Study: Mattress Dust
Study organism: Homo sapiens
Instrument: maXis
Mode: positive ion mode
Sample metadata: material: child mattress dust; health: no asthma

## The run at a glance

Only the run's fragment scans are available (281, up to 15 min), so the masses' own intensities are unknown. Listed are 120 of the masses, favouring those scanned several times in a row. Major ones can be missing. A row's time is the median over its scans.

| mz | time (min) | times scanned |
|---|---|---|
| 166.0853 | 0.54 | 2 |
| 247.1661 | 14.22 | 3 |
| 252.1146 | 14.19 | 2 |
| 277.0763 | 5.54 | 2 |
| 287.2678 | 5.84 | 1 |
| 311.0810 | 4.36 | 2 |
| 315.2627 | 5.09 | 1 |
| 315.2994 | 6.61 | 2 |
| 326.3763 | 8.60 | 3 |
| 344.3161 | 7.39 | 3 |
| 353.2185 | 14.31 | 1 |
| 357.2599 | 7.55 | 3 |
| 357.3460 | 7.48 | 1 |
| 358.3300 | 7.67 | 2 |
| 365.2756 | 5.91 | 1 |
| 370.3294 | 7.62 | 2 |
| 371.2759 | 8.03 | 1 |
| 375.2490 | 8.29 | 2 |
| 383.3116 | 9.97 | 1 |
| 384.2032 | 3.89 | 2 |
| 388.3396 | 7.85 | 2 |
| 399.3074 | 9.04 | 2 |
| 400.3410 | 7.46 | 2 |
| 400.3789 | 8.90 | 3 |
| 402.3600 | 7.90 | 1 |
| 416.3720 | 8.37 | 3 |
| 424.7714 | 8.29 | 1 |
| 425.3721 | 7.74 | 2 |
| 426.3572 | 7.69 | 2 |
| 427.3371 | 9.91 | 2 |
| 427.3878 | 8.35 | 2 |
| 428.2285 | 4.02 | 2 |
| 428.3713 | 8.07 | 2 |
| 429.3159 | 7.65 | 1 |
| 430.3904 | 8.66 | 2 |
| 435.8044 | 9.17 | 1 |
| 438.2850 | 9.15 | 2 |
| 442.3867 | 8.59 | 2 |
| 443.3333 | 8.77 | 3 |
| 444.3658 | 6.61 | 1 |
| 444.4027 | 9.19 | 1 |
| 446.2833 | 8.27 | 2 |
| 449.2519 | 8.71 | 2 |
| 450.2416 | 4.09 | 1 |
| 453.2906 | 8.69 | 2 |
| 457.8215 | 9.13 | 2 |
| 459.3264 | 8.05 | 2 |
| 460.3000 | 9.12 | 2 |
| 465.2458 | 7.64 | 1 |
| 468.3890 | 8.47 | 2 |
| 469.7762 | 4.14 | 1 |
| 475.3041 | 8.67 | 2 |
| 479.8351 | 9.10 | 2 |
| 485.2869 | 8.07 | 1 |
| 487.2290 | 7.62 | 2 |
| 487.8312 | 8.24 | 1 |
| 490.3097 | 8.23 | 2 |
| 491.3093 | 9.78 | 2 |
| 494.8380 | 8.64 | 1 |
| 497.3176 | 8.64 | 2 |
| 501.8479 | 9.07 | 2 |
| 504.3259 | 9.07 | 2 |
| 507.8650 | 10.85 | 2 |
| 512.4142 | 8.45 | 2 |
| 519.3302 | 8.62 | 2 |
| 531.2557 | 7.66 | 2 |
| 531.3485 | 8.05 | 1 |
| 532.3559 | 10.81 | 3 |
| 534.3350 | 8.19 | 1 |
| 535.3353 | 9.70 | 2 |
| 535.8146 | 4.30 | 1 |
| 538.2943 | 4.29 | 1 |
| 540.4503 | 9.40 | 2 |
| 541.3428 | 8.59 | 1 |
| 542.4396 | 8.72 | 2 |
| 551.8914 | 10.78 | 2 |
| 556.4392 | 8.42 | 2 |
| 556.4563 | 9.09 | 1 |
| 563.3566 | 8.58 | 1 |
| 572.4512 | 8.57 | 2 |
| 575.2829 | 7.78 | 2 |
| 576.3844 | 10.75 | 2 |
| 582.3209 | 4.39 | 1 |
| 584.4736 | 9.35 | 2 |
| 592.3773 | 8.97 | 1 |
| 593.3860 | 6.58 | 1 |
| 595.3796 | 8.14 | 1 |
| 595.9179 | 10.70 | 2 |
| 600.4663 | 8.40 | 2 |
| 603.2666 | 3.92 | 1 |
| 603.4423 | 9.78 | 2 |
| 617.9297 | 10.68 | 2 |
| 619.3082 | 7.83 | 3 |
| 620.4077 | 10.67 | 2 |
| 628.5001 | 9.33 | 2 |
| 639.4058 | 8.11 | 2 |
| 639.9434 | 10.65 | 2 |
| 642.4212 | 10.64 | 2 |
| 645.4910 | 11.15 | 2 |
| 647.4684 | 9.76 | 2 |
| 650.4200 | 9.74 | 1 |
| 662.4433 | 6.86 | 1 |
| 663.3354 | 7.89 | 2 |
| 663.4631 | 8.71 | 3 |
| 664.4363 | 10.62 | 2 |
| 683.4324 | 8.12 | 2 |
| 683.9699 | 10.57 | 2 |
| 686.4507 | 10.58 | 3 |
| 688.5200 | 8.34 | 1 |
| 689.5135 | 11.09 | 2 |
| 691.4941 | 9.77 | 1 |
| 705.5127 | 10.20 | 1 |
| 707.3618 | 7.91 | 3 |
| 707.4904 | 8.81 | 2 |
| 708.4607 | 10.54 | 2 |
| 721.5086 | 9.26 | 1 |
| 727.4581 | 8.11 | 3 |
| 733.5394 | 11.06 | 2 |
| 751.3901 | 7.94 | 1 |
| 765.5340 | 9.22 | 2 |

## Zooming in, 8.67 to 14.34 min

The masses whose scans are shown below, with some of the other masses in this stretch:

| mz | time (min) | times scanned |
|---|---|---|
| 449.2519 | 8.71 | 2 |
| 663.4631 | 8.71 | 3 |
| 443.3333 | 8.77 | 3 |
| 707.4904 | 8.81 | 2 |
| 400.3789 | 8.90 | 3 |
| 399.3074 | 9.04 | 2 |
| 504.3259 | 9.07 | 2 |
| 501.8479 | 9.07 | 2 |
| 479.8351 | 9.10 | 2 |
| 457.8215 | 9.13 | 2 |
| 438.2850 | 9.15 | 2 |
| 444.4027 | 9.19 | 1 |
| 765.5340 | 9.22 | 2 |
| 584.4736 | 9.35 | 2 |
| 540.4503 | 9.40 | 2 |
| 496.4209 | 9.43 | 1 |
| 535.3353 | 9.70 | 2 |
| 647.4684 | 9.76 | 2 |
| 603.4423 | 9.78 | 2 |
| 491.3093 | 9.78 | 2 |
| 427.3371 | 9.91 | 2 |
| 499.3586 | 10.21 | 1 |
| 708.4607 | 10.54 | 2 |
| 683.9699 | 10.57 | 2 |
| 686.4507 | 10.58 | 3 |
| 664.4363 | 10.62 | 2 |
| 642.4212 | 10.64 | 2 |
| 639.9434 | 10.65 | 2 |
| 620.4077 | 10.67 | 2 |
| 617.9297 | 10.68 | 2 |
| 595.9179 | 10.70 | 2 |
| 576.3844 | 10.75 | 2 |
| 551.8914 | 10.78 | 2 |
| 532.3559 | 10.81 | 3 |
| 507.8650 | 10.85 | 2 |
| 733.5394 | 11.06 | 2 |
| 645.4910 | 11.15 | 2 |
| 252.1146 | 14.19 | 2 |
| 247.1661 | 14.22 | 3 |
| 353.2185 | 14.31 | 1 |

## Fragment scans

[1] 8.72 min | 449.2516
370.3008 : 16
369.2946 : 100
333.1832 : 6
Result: Tentative composition C20H42NaO7S+.
Assigned peaks:
  m/z 369.2946 C20H42NaO4+ (loss of SO3)
Structure candidates for C20H42O7S [M+Na]+, most likely first:
  2-[2-(2-tetradecoxyethoxy)ethoxy]ethyl hydrogen sulfate, CCCCCCCCCCCCCCOCCOCCOCCOS(=O)(=O)O 41%
  something else 59%

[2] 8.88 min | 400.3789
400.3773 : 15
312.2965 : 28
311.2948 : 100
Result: Tentatively 2-hydroxyethyl-dimethyl-(2-octadecanoyloxyethyl)azanium, CCCCCCCCCCCCCCCCCC(=O)OCC[N+](C)(C)CCO or a related isomer (C24H50NO3, [M]+).
Assigned peaks:
  m/z 311.2948 C20H39O2+ (loss of C4H11NO)
  m/z 400.3773 C24H50NO3+ (precursor)

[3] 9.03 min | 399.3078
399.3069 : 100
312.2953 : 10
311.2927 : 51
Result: Tentatively 2-[2-[2-(2-tridecan-7-yloxyethoxy)ethoxy]ethoxy]ethanol, CCCCCCC(CCCCCC)OCCOCCOCCOCCO or a related isomer (C21H44O5, [M+Na]+). Class: Organooxygen compounds. This ion alone may not settle the call.
Assigned peaks:
  m/z 311.2927 C20H39O2+
  m/z 399.3069 C21H44NaO5+ (precursor)

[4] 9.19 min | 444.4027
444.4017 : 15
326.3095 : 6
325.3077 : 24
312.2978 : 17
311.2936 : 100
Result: Tentative composition C26H54NO4+.
Assigned peaks:
  m/z 311.2936 C20H39O2+ (loss of C6H15NO2)
  m/z 325.3077 C21H41O2+ (loss of C5H13NO2)
  m/z 444.4017 C26H54NO4+ (precursor)
Structure candidates for C26H54NO4 [M]+, most likely first:
  CCCCCCCCCCCCCCCCCC(=O)OCC[N+](C)(C)CCOCCO (in silico) 11%
  something else 89%

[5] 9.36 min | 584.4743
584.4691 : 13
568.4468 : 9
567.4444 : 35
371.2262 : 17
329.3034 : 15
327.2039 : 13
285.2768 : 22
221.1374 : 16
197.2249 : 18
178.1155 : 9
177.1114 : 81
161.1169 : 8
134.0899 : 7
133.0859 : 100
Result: Tentatively CCCCCCCCCCCCCCOCCOCCOCCOCCOCCOCCOCCOCCO or a related isomer (C30H62O9, [M+NH4]+). Class: Organooxygen compounds.
Assigned peaks:
  m/z 133.0859 C6H13O3+
  m/z 161.1169 C8H17O3+
  m/z 177.1114 C8H17O4+
  m/z 197.2249 C14H29+
  m/z 221.1374 C10H21O5+
  m/z 285.2768 C18H37O2+
  m/z 327.2039 C14H31O8+
  m/z 371.2262 C16H35O9+
  m/z 567.4444 C30H63O9+ (loss of NH3)
  m/z 584.4691 C30H66NO9+ (precursor)

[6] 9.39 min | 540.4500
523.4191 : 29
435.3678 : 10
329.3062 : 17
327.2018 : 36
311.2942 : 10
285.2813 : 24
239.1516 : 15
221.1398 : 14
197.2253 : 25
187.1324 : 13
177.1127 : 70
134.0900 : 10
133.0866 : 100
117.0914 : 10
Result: Ion C28H62NO8+, likely [M+NH4]+ of C28H58O8; structure open. Class: Organooxygen compounds. A better scan would help confirm this.
Assigned peaks:
  m/z 117.0914 C6H13O2+
  m/z 187.1324 C10H19O3+
  m/z 197.2253 C14H29+
  m/z 285.2813 C18H37O2+
  m/z 327.2018 C14H31O8+
  m/z 435.3678 C24H51O6+ (loss of C4H11NO2)
  m/z 523.4191 C28H59O8+ (loss of NH3)
Structure candidates for C28H58O8 [M+NH4]+, most likely first:
  CCCCCCCCCCCCCCOCCOCCOCCOCCOCCOCCOCCO 36%
  something else 64%

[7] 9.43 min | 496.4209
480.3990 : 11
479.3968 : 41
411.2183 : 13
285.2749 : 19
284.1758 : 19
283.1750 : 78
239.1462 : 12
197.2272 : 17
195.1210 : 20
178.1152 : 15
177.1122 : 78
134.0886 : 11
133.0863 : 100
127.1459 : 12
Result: Ion C26H58NO7+, likely [M+NH4]+ of C26H54O7; structure open. Class: Organooxygen compounds. A better scan would help confirm this.
Assigned peaks:
  m/z 195.1210 C8H19O5+
  m/z 197.2272 C14H29+
  m/z 239.1462 C10H23O6+
  m/z 283.1750 C12H27O7+
  m/z 479.3968 C26H55O7+ (loss of NH3)
Structure candidates for C26H54O7 [M+NH4]+, most likely first:
  3,6,9,12,15,18-Hexaoxadotriacontan-1-ol, CCCCCCCCCCCCCCOCCOCCOCCOCCOCCOCCO 35%
  CCCCCCCCCCCCC(C)OCCOCCOCCOCCOCCOCCO (in silico) 6%
  something else 59%

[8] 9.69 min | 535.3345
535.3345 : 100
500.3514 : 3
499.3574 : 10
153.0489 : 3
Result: Tentative composition C28H48ClN6S+.
Assigned peaks:
  m/z 499.3574 C28H47N6S+ (loss of HCl)
  m/z 535.3345 C28H48ClN6S+ (precursor)

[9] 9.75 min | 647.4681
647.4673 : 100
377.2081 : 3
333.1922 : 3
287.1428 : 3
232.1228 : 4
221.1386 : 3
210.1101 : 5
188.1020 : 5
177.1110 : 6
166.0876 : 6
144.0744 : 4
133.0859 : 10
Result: Ion C33H68NaO10+, likely [M+Na]+ of C33H68O10; structure open.
Assigned peaks:
  m/z 133.0859 C6H13O3+
  m/z 177.1110 C8H17O4+
  m/z 221.1386 C10H21O5+
  m/z 333.1922 C16H29O7+
  m/z 647.4673 C33H68NaO10+ (precursor)
Structure candidates for C33H68O10 [M+Na]+, most likely first:
  CCCCCCCCCCCCCCCOCCOCCOCCOCCOCCOCCOCCOCCOCCO 39%
  CCCCCCCCCCCCCOCCOCCOCCOCCOCCOCCOCCOCCOCCOCC 12%
  CCCCCCCCCCCCOCC(C)OCC(C)OCC(C)OCCOCCOCCOCCOCCOCCO 5%
  something else 44%

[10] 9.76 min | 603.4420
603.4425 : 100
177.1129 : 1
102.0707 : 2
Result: Tentative composition C31H64NaO9+. A better scan would help confirm this.

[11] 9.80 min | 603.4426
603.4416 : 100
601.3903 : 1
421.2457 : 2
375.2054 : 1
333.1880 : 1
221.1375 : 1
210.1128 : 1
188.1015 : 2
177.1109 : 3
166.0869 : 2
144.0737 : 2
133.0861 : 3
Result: Tentative composition C31H64NaO9+. A better scan would help confirm this.

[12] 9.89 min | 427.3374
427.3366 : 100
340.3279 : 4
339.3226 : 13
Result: Tentatively 2-[2-[2-(2-pentadecoxyethoxy)ethoxy]ethoxy]ethanol, CCCCCCCCCCCCCCCOCCOCCOCCOCCO or a related isomer (C23H48O5, [M+Na]+). Class: Organooxygen compounds. This ion alone may not settle the call.
Assigned peaks:
  m/z 339.3226 C22H43O2+
  m/z 427.3366 C23H48NaO5+ (precursor)

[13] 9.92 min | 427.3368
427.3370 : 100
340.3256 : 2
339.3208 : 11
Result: Ion formula C23H48NaO5+; adduct and structure open. This ion alone may not settle the call.

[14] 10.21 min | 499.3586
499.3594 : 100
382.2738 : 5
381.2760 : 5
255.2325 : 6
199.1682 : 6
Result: Ion C26H52NaO7+, likely [M+Na]+ of C26H52O7; structure open. Class: Fatty Acyls. A better scan would help confirm this.
Assigned peaks:
  m/z 199.1682 C12H23O2+
  m/z 255.2325 C16H31O2+
  m/z 499.3594 C26H52NaO7+ (precursor)
Structure candidates for C26H52O7 [M+Na]+, most likely first:
  CCCCCCCCCCCCCCCC(=O)OCCOCCOCCOCCOCCO 33%
  CCCCCCCCOCCOCCOCCOCCOCCOC(=O)CCCCCCC 5%
  something else 62%

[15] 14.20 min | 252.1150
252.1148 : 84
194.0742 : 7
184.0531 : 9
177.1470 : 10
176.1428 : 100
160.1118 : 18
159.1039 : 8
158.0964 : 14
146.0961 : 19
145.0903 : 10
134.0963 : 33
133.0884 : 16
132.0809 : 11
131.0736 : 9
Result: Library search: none. Candidate ion formulas, none certain: C14H19ClNO+ 0.30.

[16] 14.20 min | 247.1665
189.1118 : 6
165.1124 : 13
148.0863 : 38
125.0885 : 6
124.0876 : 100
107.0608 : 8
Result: Tentative composition C12H19N6+.
Assigned peaks:
  m/z 107.0608 C6H7N2+ (loss of C6H12N4)
  m/z 124.0876 C6H10N3+ (loss of C6H9N3)
  m/z 148.0863 C8H10N3+ (loss of C4H9N3)
  m/z 165.1124 C8H13N4+ (loss of C4H6N2)
  m/z 189.1118 C10H13N4+ (loss of C2H6N2)

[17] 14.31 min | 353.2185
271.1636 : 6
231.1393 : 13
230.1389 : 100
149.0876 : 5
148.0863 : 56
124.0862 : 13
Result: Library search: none. Candidate ion formulas, none certain: C17H29N4O4+ 0.29.

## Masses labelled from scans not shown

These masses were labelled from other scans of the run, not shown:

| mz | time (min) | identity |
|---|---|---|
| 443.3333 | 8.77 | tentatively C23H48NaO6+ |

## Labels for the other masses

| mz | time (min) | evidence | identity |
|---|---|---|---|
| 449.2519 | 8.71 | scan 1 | tentatively C20H42NaO7S+ |
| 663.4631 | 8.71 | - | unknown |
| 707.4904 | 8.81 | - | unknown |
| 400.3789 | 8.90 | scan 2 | tentatively 2-hydroxyethyl-dimethyl-(2-octadecanoyloxyethyl)azanium or an isomer, C24H50NO3 [M]+, usually a lab contaminant |
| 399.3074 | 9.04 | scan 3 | tentatively 2-[2-[2-(2-tridecan-7-yloxyethoxy)ethoxy]ethoxy]ethanol or an isomer, C21H44O5 [M+Na]+, usually a lab contaminant |
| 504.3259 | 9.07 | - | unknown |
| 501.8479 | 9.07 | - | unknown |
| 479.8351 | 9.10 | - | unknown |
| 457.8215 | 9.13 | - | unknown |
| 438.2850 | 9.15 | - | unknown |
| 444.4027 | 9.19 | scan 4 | tentatively C26H54NO4+ |
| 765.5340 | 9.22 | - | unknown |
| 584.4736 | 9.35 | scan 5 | tentatively CCCCCCCCCCCCCCOCCOCCOCCOCCOCCOCCOCCOCCO or an isomer, C30H62O9 [M+NH4]+, usually a lab contaminant |
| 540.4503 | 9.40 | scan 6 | probably C28H58O8 [M+NH4]+ |
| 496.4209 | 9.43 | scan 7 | probably C26H54O7 [M+NH4]+ |
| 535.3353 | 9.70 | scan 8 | tentatively C28H48ClN6S+ |
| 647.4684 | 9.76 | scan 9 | probably C33H68O10 [M+Na]+ |
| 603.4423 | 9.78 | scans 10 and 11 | tentatively C31H64NaO9+ |
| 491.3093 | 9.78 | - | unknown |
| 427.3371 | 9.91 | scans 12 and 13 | tentatively 2-[2-[2-(2-pentadecoxyethoxy)ethoxy]ethoxy]ethanol or an isomer, C23H48O5 [M+Na]+, usually a lab contaminant |
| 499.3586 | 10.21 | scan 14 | probably C26H52O7 [M+Na]+ |
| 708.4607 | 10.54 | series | probably an ethoxylated polymer, one of a series 44.026 Da apart in neutral mass |
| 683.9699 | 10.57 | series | probably an ethoxylated polymer, one of a series 44.026 Da apart in neutral mass |
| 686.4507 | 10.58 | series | probably an ethoxylated polymer, one of a series 44.026 Da apart in neutral mass |
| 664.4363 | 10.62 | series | probably an ethoxylated polymer, one of a series 44.026 Da apart in neutral mass |
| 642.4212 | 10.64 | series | probably an ethoxylated polymer, one of a series 44.026 Da apart in neutral mass |
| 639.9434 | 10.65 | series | probably an ethoxylated polymer, one of a series 44.026 Da apart in neutral mass |
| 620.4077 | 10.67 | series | probably an ethoxylated polymer, one of a series 44.026 Da apart in neutral mass |
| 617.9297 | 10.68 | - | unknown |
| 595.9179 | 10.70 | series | probably an ethoxylated polymer, one of a series 44.026 Da apart in neutral mass |
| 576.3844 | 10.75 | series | probably an ethoxylated polymer, one of a series 44.026 Da apart in neutral mass |
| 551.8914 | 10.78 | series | probably an ethoxylated polymer, one of a series 44.026 Da apart in neutral mass |
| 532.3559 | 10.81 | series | probably an ethoxylated polymer, one of a series 44.026 Da apart in neutral mass |
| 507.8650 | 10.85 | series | probably an ethoxylated polymer, one of a series 44.026 Da apart in neutral mass |
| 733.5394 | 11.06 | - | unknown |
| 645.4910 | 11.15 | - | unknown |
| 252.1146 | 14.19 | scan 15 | unknown |
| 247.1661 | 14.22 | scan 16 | tentatively C12H19N6+ |
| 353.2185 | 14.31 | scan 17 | unknown |